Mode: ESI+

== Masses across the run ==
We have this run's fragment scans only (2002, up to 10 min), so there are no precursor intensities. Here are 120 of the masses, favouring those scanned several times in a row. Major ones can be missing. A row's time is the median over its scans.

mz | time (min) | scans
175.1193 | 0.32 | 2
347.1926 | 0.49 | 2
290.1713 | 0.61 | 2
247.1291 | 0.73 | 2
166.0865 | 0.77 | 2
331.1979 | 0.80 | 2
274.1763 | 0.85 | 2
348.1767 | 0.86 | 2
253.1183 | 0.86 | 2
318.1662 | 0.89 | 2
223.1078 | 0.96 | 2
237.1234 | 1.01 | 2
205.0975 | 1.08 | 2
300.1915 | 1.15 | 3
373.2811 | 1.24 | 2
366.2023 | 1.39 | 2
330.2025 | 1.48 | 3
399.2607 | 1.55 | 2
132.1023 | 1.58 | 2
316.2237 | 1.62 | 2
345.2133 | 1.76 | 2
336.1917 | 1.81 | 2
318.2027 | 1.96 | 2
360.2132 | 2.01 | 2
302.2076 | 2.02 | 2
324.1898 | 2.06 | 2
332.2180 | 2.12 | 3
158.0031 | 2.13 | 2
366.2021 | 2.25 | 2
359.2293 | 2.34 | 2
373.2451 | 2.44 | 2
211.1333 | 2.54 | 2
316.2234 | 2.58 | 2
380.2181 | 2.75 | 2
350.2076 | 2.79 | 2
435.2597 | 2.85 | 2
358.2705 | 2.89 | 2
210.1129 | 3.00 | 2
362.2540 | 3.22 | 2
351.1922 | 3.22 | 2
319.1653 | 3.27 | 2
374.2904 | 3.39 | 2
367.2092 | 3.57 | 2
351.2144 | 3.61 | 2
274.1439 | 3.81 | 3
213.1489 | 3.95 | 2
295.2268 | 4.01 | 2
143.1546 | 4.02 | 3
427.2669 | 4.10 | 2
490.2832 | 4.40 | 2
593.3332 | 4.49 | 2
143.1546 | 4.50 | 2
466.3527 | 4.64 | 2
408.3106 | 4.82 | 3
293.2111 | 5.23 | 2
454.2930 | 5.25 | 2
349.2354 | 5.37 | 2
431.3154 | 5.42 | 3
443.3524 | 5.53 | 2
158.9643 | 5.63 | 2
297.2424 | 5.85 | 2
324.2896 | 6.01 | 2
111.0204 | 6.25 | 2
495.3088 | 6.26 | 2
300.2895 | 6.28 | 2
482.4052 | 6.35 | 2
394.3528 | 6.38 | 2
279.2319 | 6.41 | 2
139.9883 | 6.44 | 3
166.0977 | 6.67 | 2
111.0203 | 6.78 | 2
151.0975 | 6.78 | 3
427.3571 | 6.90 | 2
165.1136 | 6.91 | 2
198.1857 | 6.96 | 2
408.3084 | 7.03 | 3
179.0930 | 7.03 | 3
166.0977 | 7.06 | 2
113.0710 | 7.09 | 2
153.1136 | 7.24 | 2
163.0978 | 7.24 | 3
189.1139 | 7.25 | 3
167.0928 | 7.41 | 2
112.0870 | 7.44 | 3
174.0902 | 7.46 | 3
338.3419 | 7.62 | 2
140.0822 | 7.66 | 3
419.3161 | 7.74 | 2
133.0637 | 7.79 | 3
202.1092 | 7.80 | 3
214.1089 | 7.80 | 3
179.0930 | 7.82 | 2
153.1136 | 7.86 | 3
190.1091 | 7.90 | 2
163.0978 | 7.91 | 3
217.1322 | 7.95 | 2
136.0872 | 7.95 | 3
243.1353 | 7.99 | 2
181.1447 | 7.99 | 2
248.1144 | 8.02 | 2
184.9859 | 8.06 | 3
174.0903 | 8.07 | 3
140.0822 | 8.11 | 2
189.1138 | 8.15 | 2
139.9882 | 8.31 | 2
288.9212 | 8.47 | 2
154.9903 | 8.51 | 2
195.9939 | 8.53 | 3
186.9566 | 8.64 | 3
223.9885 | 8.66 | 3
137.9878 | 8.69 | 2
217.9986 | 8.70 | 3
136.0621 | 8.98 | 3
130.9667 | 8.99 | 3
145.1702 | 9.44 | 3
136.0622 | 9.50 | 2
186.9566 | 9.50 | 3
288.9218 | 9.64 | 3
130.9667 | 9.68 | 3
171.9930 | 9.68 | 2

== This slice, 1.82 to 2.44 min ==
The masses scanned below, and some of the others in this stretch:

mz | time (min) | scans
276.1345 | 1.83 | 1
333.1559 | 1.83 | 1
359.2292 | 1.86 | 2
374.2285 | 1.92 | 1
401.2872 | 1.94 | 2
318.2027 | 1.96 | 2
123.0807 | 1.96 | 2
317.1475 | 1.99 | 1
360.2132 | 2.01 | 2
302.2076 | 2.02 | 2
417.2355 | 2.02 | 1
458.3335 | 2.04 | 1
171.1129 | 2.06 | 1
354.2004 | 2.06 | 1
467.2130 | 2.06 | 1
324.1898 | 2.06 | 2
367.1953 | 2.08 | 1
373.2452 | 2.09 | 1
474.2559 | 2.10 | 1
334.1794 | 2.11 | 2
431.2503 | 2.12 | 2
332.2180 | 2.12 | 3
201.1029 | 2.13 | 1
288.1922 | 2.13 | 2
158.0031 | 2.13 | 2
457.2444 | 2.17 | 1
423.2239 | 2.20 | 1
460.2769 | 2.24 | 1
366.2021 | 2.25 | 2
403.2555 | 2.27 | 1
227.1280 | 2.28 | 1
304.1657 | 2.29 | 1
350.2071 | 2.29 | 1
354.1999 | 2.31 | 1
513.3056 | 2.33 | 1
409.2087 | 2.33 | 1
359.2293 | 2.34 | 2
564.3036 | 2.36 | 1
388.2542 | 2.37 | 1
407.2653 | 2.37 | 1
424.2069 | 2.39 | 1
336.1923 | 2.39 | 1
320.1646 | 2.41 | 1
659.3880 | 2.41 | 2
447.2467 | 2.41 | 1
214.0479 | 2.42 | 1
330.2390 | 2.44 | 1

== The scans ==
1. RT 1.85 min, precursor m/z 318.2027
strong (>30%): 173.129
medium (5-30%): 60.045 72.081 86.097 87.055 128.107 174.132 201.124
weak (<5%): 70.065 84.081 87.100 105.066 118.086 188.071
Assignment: Likely formula C14H27N3O5 ([M+H]+, ion C14H28N3O5+). (p = 1.00). Likely class: Carboxylic acids and derivatives.
Fragment ions: 60.045 C2H6NO+; 72.081 C4H10N+; 86.097 C5H12N+; 87.055 C3H7N2O+; 128.107 C7H14NO+; 173.129 C8H17N2O2+; 201.124 C9H17N2O3+
Structure candidates for C14H27N3O5 [M+H]+, most likely first: Ser-Ile-Val, CCC(C)C(NC(=O)C(N)CO)C(=O)NC(C(=O)O)C(C)C (35%); Ser-Leu-Val, CC(C)CC(NC(=O)C(N)CO)C(=O)NC(C(=O)O)C(C)C (11%); other (54%)

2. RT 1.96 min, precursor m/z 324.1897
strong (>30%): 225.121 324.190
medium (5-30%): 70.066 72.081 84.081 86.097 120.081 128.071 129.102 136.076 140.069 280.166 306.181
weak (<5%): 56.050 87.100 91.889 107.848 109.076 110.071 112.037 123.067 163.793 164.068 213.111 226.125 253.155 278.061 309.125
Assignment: Likely formula C14H27N3O4 ([M+Na]+, ion C14H27N3NaO4+). (p = 0.91).
Fragment ions: 56.050 C3H6N+; 70.066 C4H8N+; 72.081 C4H10N+; 84.081 C5H10N+; 86.097 C5H12N+; 109.076 C6H9N2+; 110.071 C5H8N3+; 112.037 C3H7NNaO2+; 120.081 C8H10N+; 128.071 C6H10NO2+; 129.102 C6H13N2O+; 136.076 C8H10NO+; 140.069 C5H11NNaO2+; 164.068 C7H11NNaO2+; 225.121 C9H18N2NaO3+; 253.155 C13H21N2O3+; 324.190 C14H27N3NaO4+ precursor

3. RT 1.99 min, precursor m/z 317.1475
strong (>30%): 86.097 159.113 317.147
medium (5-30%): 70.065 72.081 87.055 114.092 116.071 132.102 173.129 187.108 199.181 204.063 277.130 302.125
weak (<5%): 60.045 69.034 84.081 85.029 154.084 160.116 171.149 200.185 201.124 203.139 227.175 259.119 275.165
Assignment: Tentatively H-Leu-Tyr-OH, CC(C)CC(N)C(=O)NC(Cc1ccc(O)cc1)C(=O)O or a related isomer (C15H22N2O4, [M+Na]+). (p = 0.55). Likely class: Carboxylic acids and derivatives. A better scan would help confirm this.
Fragment ions: 60.045 C2H6NO+; 70.065 C4H8N+; 72.081 C4H10N+; 86.097 C5H12N+; 87.055 C3H7N2O+; 114.092 C6H12NO+; 116.071 C5H10NO2+; 132.102 C6H14NO2+; 159.113 C7H15N2O2+; 173.129 C8H17N2O2+; 187.108 C8H15N2O3+; 201.124 C9H17N2O3+; 204.063 C9H11NNaO3+; 277.130 C13H20NNaO4+•; 302.125 C14H19N2NaO4+•; 317.147 C15H22N2NaO4+ precursor

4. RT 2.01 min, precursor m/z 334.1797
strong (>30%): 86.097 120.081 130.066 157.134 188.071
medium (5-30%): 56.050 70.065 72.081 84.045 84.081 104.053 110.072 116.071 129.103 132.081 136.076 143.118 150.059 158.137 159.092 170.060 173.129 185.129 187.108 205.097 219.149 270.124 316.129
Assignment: Likely formula C14H27N3O4S ([M+H]+, ion C14H28N3O4S+). (p = 0.98).
Fragment ions: 56.050 C3H6N+; 70.065 C4H8N+; 72.081 C4H10N+; 84.045 C4H6NO+; 84.081 C5H10N+; 86.097 C5H12N+; 104.053 C4H10NS+; 110.072 C5H8N3+; 116.071 C5H10NO2+; 120.081 C8H10N+; 129.103 C6H13N2O+; 130.066 C9H8N+; 132.081 C9H10N+; 136.076 C8H10NO+; 143.118 C7H15N2O+; 150.059 C5H12NO2S+; 157.134 C8H17N2O+; 159.092 C10H11N2+; 173.129 C8H17N2O2+; 185.129 C9H17N2O2+; 187.108 C8H15N2O3+; 205.097 C11H13N2O2+; 219.149 C13H19N2O+

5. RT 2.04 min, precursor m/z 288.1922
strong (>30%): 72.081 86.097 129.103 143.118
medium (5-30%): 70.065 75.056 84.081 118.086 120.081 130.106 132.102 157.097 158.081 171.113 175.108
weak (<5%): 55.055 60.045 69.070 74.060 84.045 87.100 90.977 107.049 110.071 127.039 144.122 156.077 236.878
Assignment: Likely formula C13H25N3O4 ([M+H]+, ion C13H26N3O4+). (p = 0.94). Likely class: Carboxylic acids and derivatives.
Fragment ions: 70.065 C4H8N+; 72.081 C4H10N+; 75.056 C2H7N2O+; 84.081 C5H10N+; 86.097 C5H12N+; 118.086 C5H12NO2+; 120.081 C8H10N+; 129.103 C6H13N2O+; 132.102 C6H14NO2+; 143.118 C7H15N2O+; 157.097 C7H13N2O2+; 158.081 C7H12NO3+; 171.113 C8H15N2O2+; 175.108 C7H15N2O3+
Structure candidates for C13H25N3O4 [M+H]+, most likely first: Gly-Val-Leu, CC(C)CC(NC(=O)C(NC(=O)CN)C(C)C)C(=O)O (32%); Gly-Val-Ile, CCC(C)C(NC(=O)C(NC(=O)CN)C(C)C)C(=O)O (7%); other (61%)

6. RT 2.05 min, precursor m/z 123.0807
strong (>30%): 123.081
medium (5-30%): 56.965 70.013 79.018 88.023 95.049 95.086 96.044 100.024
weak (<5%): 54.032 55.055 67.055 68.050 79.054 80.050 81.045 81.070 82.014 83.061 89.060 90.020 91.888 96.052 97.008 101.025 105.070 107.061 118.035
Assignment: Likely formula C8H10O ([M+H]+, ion C8H11O+). (p = 0.95).
Fragment ions: 55.055 C4H7+; 67.055 C5H7+; 79.018 C5H3O+; 79.054 C6H7+; 81.070 C6H9+; 95.049 C6H7O+; 95.086 C7H11+; 105.070 C8H9+; 123.081 C8H11O+ precursor

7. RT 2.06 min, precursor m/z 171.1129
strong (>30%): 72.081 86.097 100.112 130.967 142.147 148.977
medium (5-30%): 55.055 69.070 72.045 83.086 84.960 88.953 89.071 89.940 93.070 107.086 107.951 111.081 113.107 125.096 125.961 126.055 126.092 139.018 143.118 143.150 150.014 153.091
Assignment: Likely formula C8H14N2O2 ([M+H]+, ion C8H15N2O2+). (p = 0.78).
Fragment ions: 55.055 C4H7+; 69.070 C5H9+; 72.045 C3H6NO+; 72.081 C4H10N+; 83.086 C6H11+; 86.097 C5H12N+; 89.071 C3H9N2O+; 93.070 C7H9+; 100.112 C6H14N+; 111.081 C7H11O+; 113.107 C6H13N2+; 126.055 C6H8NO2+; 126.092 C7H12NO+; 143.118 C7H15N2O+
Structure candidates for C8H14N2O2 [M+H]+, most likely first: 2-methyl-5-propan-2-yl-2,5-dihydropyrazine-3,6-diol, CC1N=C(O)C(C(C)C)N=C1O (32%); other (68%)

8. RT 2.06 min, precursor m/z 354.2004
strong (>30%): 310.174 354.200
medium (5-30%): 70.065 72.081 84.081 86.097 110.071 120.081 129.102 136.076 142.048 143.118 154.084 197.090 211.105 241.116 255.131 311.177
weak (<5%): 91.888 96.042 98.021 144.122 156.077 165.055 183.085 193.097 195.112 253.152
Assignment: Likely formula C15H29N3O5 ([M+Na]+, ion C15H29N3NaO5+). (p = 0.93).
Fragment ions: 70.065 C4H8N+; 72.081 C4H10N+; 84.081 C5H10N+; 86.097 C5H12N+; 96.042 C3H7NNaO+; 98.021 C2H5NNaO2+; 110.071 C5H8N3+; 120.081 C8H10N+; 129.102 C6H13N2O+; 136.076 C8H10NO+; 142.048 C4H9NNaO3+; 143.118 C7H15N2O+; 154.084 C6H13NNaO2+; 156.077 C6H10N3O2+; 165.055 C9H9O3+; 193.097 C10H13N2O2+; 195.112 C8H16N2NaO2+; 197.090 C7H14N2NaO3+; 211.105 C8H16N2NaO3+; 241.116 C9H18N2NaO4+; 253.152 C11H22N2NaO3+; 255.131 C10H20N2NaO4+; 310.174 C13H25N3NaO4+; 354.200 C15H29N3NaO5+ precursor

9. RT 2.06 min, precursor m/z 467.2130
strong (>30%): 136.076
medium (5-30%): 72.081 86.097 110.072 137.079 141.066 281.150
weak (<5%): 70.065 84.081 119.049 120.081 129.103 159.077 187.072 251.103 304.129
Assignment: By mass alone: 141.066 C6H9N2O2+, 136.076 C8H10NO+, 110.072 C5H8N3+, 86.097 C5H12N+, 72.081 C4H10N+. Commonly read as 136.076 (tyrosine immonium), though other structures fit.

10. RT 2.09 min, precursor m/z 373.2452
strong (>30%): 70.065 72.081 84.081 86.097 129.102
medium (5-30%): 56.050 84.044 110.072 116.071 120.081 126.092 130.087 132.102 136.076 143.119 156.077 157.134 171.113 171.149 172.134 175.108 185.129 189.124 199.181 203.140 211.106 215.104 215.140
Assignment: Likely formula C17H32N4O5 ([M+H]+, ion C17H33N4O5+). (p = 0.91).
Fragment ions: 56.050 C3H6N+; 70.065 C4H8N+; 72.081 C4H10N+; 84.044 C4H6NO+; 84.081 C5H10N+; 86.097 C5H12N+; 110.072 C5H8N3+; 116.071 C5H10NO2+; 120.081 C8H10N+; 126.092 C7H12NO+; 129.102 C6H13N2O+; 130.087 C6H12NO2+; 132.102 C6H14NO2+; 136.076 C8H10NO+; 143.119 C7H15N2O+; 156.077 C6H10N3O2+; 157.134 C8H17N2O+; 171.113 C8H15N2O2+; 171.149 C9H19N2O+; 172.134 C9H18NO2+; 175.108 C7H15N2O3+; 185.129 C9H17N2O2+; 189.124 C8H17N2O3+; 199.181 C11H23N2O+; 203.140 C9H19N2O3+; 215.104 C9H15N2O4+; 215.140 C10H19N2O3+

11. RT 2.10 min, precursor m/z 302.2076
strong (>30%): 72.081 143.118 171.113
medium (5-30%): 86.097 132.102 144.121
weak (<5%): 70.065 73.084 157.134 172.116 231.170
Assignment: Appears at about the same time as scan 2, and the two masses fit one molecule, C14H27N3O4, as [M+Na]+ there and [M+H]+ here. That would make the ion C14H28N3O4+.
Fragment ions: 70.065 C4H8N+; 72.081 C4H10N+; 86.097 C5H12N+; 132.102 C6H14NO2+; 143.118 C7H15N2O+

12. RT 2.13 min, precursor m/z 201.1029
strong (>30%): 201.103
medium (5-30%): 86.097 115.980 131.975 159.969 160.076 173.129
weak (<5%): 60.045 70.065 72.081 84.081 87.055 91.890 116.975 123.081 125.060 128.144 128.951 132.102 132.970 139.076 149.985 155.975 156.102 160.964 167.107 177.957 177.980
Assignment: By mass alone: 123.081 C8H11O+.

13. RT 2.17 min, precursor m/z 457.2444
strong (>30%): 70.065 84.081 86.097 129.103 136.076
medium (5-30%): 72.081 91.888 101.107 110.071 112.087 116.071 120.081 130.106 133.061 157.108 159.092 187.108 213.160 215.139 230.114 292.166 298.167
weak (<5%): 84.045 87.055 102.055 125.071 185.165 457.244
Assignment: Candidate ion formulas, none certain: C24H33N4O5+ 0.55. If right, neutral C24H32N4O5, [M+H]+. Under C24H33N4O5+: fragment formulas: 292.166 C15H22N3O3+, 230.114 C9H16N3O4+, 215.139 C10H19N2O3+, 213.160 C11H21N2O2+, 187.108 C8H15N2O3+, 185.165 C10H21N2O+, 159.092 C10H11N2+, 157.108 C6H13N4O+, 136.076 C8H10NO+, 133.061 C4H9N2O3+, 129.103 C6H13N2O+, 125.071 C6H9N2O+, 120.081 C8H10N+, 116.071 C5H10NO2+, 112.087 C5H10N3+, 110.071 C5H8N3+, 102.055 C4H8NO2+, 101.107 C5H13N2+, 87.055 C3H7N2O+, 86.097 C5H12N+, 84.081 C5H10N+, 84.045 C4H6NO+, 72.081 C4H10N+, 70.065 C4H8N+.

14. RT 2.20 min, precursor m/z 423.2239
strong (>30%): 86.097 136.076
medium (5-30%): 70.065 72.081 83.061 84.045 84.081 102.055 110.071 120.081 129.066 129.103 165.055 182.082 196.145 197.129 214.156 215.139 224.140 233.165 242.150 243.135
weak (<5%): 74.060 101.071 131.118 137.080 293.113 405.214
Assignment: Tentatively Gln-Leu-Tyr, CC(C)CC(NC(=O)C(N)CCC(N)=O)C(=O)NC(Cc1ccc(O)cc1)C(=O)O or a related isomer (C20H30N4O6, [M+H]+). (p = 0.52). Likely class: Polypeptides.
Fragment ions: 70.065 C4H8N+; 72.081 C4H10N+; 74.060 C3H8NO+; 83.061 C4H7N2+; 84.045 C4H6NO+; 84.081 C5H10N+; 86.097 C5H12N+; 101.071 C4H9N2O+; 102.055 C4H8NO2+; 110.071 C5H8N3+; 120.081 C8H10N+; 129.066 C5H9N2O2+; 129.103 C6H13N2O+; 131.118 C6H15N2O+; 136.076 C8H10NO+; 165.055 C9H9O3+; 182.082 C9H12NO3+; 196.145 C10H18N3O+; 197.129 C10H17N2O2+; 214.156 C10H20N3O2+; 215.139 C10H19N2O3+; 224.140 C11H18N3O2+; 233.165 C14H21N2O+; 242.150 C11H20N3O3+; 243.135 C11H19N2O4+; 293.113 C14H17N2O5+; 405.214 C20H29N4O5+

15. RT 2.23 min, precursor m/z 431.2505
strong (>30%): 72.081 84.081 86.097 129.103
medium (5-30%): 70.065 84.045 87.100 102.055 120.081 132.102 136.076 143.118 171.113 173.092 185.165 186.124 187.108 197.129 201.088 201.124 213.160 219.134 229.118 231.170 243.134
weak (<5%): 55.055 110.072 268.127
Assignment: Tentatively CCC(C)C(N)C(=O)NC(C)C(=O)NC(C(=O)NC(CCC(=O)O)C(=O)O)C(C)C or a related isomer (C19H34N4O7, [M+H]+). (p = 0.51).
Fragment ions: 55.055 C4H7+; 70.065 C4H8N+; 72.081 C4H10N+; 84.045 C4H6NO+; 84.081 C5H10N+; 86.097 C5H12N+; 102.055 C4H8NO2+; 110.072 C5H8N3+; 120.081 C8H10N+; 129.103 C6H13N2O+; 132.102 C6H14NO2+; 136.076 C8H10NO+; 143.118 C7H15N2O+; 171.113 C8H15N2O2+; 173.092 C7H13N2O3+; 185.165 C10H21N2O+; 186.124 C8H16N3O2+; 187.108 C8H15N2O3+; 197.129 C10H17N2O2+; 201.088 C8H13N2O4+; 201.124 C9H17N2O3+; 213.160 C11H21N2O2+; 219.134 C9H19N2O4+; 229.118 C10H17N2O4+; 231.170 C11H23N2O3+; 243.134 C11H19N2O4+

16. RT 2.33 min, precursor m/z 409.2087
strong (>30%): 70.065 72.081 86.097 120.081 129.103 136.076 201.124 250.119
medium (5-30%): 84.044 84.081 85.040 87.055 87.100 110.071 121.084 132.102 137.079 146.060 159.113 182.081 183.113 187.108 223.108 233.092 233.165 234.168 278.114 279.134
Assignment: Tentatively Leu-Tyr-Asn, CC(C)CC(N)C(=O)NC(Cc1ccc(O)cc1)C(=O)NC(CC(N)=O)C(=O)O or a related isomer (C19H28N4O6, [M+H]+). (p = 0.51). Likely class: Polypeptides.
Fragment ions: 70.065 C4H8N+; 72.081 C4H10N+; 84.044 C4H6NO+; 84.081 C5H10N+; 85.040 C3H5N2O+; 86.097 C5H12N+; 87.055 C3H7N2O+; 110.071 C5H8N3+; 120.081 C8H10N+; 129.103 C6H13N2O+; 132.102 C6H14NO2+; 136.076 C8H10NO+; 146.060 C9H8NO+; 159.113 C7H15N2O2+; 182.081 C9H12NO3+; 183.113 C9H15N2O2+; 187.108 C8H15N2O3+; 201.124 C9H17N2O3+; 223.108 C11H15N2O3+; 233.092 C12H13N2O3+; 233.165 C14H21N2O+; 250.119 C12H16N3O3+; 278.114 C13H16N3O4+; 279.134 C14H19N2O4+

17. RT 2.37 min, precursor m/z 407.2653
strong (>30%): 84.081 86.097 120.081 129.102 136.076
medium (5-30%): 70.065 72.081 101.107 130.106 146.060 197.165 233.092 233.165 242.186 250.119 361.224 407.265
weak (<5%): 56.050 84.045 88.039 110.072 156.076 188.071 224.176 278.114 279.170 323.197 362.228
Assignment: Likely formula C21H34N4O4 ([M+H]+, ion C21H35N4O4+). (p = 0.96). Likely class: Polypeptides.
Fragment ions: 70.065 C4H8N+; 72.081 C4H10N+; 84.081 C5H10N+; 86.097 C5H12N+; 101.107 C5H13N2+; 110.072 C5H8N3+; 120.081 C8H10N+; 129.102 C6H13N2O+; 136.076 C8H10NO+; 146.060 C9H8NO+; 156.076 C6H10N3O2+; 188.071 C11H10NO2+; 197.165 C11H21N2O+; 233.092 C12H13N2O3+; 233.165 C14H21N2O+; 242.186 C12H24N3O2+; 250.119 C12H16N3O3+; 278.114 C13H16N3O4+; 323.197 C17H27N2O4+; 361.224 C19H29N4O3+; 407.265 C21H35N4O4+ precursor
Structure candidates for C21H34N4O4 [M+H]+, most likely first: Lys-Leu-Phe, CC(C)CC(NC(=O)C(N)CCCCN)C(=O)NC(Cc1ccccc1)C(=O)O (17%); Lys-Ile-Phe, CCC(C)C(NC(=O)C(N)CCCCN)C(=O)NC(Cc1ccccc1)C(=O)O (12%); Leu-Lys-Phe, CC(C)CC(N)C(=O)NC(CCCCN)C(=O)NC(Cc1ccccc1)C(=O)O (5%); other (66%)

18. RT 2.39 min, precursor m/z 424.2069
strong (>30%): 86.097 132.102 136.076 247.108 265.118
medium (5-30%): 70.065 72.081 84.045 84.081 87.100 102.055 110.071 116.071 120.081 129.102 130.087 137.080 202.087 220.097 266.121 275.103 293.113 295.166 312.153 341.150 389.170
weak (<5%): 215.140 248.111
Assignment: Tentatively Glu-Leu-Tyr, CC(C)CC(NC(=O)C(N)CCC(=O)O)C(=O)NC(Cc1ccc(O)cc1)C(=O)O or a related isomer (C20H29N3O7, [M+H]+). (p = 0.52). Likely class: Polypeptides.
Fragment ions: 70.065 C4H8N+; 72.081 C4H10N+; 84.045 C4H6NO+; 84.081 C5H10N+; 86.097 C5H12N+; 102.055 C4H8NO2+; 110.071 C5H8N3+; 116.071 C5H10NO2+; 120.081 C8H10N+; 129.102 C6H13N2O+; 130.087 C6H12NO2+; 132.102 C6H14NO2+; 136.076 C8H10NO+; 202.087 C12H12NO2+; 215.140 C10H19N2O3+; 220.097 C12H14NO3+; 247.108 C13H15N2O3+; 265.118 C13H17N2O4+; 275.103 C14H15N2O4+; 293.113 C14H17N2O5+; 295.166 C15H23N2O4+; 341.150 C19H21N2O4+; 389.170 C20H25N2O6+

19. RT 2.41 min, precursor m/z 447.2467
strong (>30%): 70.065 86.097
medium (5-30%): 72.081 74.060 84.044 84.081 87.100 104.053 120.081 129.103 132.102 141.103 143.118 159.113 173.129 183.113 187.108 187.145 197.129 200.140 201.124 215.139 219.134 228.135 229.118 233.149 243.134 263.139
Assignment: Likely formula C19H34N4O8 ([M+H]+, ion C19H35N4O8+). (p = 0.82).
Fragment ions: 70.065 C4H8N+; 72.081 C4H10N+; 74.060 C3H8NO+; 84.044 C4H6NO+; 84.081 C5H10N+; 86.097 C5H12N+; 120.081 C8H10N+; 129.103 C6H13N2O+; 132.102 C6H14NO2+; 141.103 C7H13N2O+; 143.118 C7H15N2O+; 159.113 C7H15N2O2+; 173.129 C8H17N2O2+; 183.113 C9H15N2O2+; 187.108 C8H15N2O3+; 187.145 C9H19N2O2+; 197.129 C10H17N2O2+; 200.140 C9H18N3O2+; 201.124 C9H17N2O3+; 215.139 C10H19N2O3+; 219.134 C9H19N2O4+; 228.135 C10H18N3O3+; 229.118 C10H17N2O4+; 233.149 C10H21N2O4+; 243.134 C11H19N2O4+

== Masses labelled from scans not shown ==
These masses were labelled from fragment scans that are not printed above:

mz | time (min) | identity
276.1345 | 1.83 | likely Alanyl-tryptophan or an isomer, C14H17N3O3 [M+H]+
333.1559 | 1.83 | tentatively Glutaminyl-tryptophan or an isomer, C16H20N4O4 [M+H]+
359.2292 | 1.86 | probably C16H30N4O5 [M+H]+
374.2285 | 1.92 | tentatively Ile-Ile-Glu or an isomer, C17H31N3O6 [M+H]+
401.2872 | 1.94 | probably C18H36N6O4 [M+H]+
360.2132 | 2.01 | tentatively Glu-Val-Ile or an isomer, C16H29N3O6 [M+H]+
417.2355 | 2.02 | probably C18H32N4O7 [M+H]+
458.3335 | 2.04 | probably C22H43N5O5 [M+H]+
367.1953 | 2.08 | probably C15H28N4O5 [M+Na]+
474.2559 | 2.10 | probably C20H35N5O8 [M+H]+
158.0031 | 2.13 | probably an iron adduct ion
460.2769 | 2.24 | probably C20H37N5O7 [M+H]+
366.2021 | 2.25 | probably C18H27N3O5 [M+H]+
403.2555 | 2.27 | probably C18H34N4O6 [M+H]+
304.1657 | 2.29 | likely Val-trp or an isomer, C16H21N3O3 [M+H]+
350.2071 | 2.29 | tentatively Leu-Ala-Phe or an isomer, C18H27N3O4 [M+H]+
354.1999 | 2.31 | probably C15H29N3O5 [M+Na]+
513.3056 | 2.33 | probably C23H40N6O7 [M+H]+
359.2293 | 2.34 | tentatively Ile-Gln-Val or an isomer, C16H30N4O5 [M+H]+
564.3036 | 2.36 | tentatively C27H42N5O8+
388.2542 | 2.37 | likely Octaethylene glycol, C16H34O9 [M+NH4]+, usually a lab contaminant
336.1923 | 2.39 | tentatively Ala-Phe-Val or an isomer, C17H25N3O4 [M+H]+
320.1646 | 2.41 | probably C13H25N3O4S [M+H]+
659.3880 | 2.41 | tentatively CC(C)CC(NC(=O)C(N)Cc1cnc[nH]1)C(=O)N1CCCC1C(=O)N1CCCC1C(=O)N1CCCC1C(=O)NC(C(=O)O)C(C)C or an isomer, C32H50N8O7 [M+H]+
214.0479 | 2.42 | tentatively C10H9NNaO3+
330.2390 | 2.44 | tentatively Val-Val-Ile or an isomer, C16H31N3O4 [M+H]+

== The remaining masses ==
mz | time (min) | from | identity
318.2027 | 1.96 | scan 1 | probably C14H27N3O5 [M+H]+
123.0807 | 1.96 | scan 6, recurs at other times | probably C8H10O [M+H]+ (perhaps background, or a peak's tail)
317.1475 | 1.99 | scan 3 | tentatively H-Leu-Tyr-OH or an isomer, C15H22N2O4 [M+Na]+
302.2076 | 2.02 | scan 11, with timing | probably [M+H]+ of the molecule that gives 324.1898 (C14H27N3O4)
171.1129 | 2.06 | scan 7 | probably C8H14N2O2 [M+H]+
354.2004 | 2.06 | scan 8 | probably C15H29N3O5 [M+Na]+
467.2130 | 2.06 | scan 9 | no label
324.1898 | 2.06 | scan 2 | probably C14H27N3O4 [M+Na]+
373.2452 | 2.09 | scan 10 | probably C17H32N4O5 [M+H]+
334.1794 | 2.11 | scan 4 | probably C14H27N3O4S [M+H]+
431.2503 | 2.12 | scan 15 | tentatively CCC(C)C(N)C(=O)NC(C)C(=O)NC(C(=O)NC(CCC(=O)O)C(=O)O)C(C)C or an isomer, C19H34N4O7 [M+H]+
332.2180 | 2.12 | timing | probably [M+H]+ of the molecule that gives 354.2004 (C15H29N3O5)
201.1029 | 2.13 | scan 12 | no label
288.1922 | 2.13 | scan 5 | probably C13H25N3O4 [M+H]+
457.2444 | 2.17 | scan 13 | no label
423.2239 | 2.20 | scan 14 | tentatively Gln-Leu-Tyr or an isomer, C20H30N4O6 [M+H]+
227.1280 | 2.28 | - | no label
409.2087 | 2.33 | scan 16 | tentatively Leu-Tyr-Asn or an isomer, C19H28N4O6 [M+H]+
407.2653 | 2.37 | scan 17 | probably C21H34N4O4 [M+H]+
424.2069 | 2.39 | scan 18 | tentatively Glu-Leu-Tyr or an isomer, C20H29N3O7 [M+H]+
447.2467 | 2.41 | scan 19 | probably C19H34N4O8 [M+H]+

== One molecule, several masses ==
- At 2.06 min, 2 masses probably come from one molecule, C15H29N3O5: 354.2004 [M+Na]+ and 332.2180 [M+H]+.
- At 2.06 min, 2 masses probably come from one molecule, C14H27N3O4: 324.1898 [M+Na]+ and 302.2076 [M+H]+.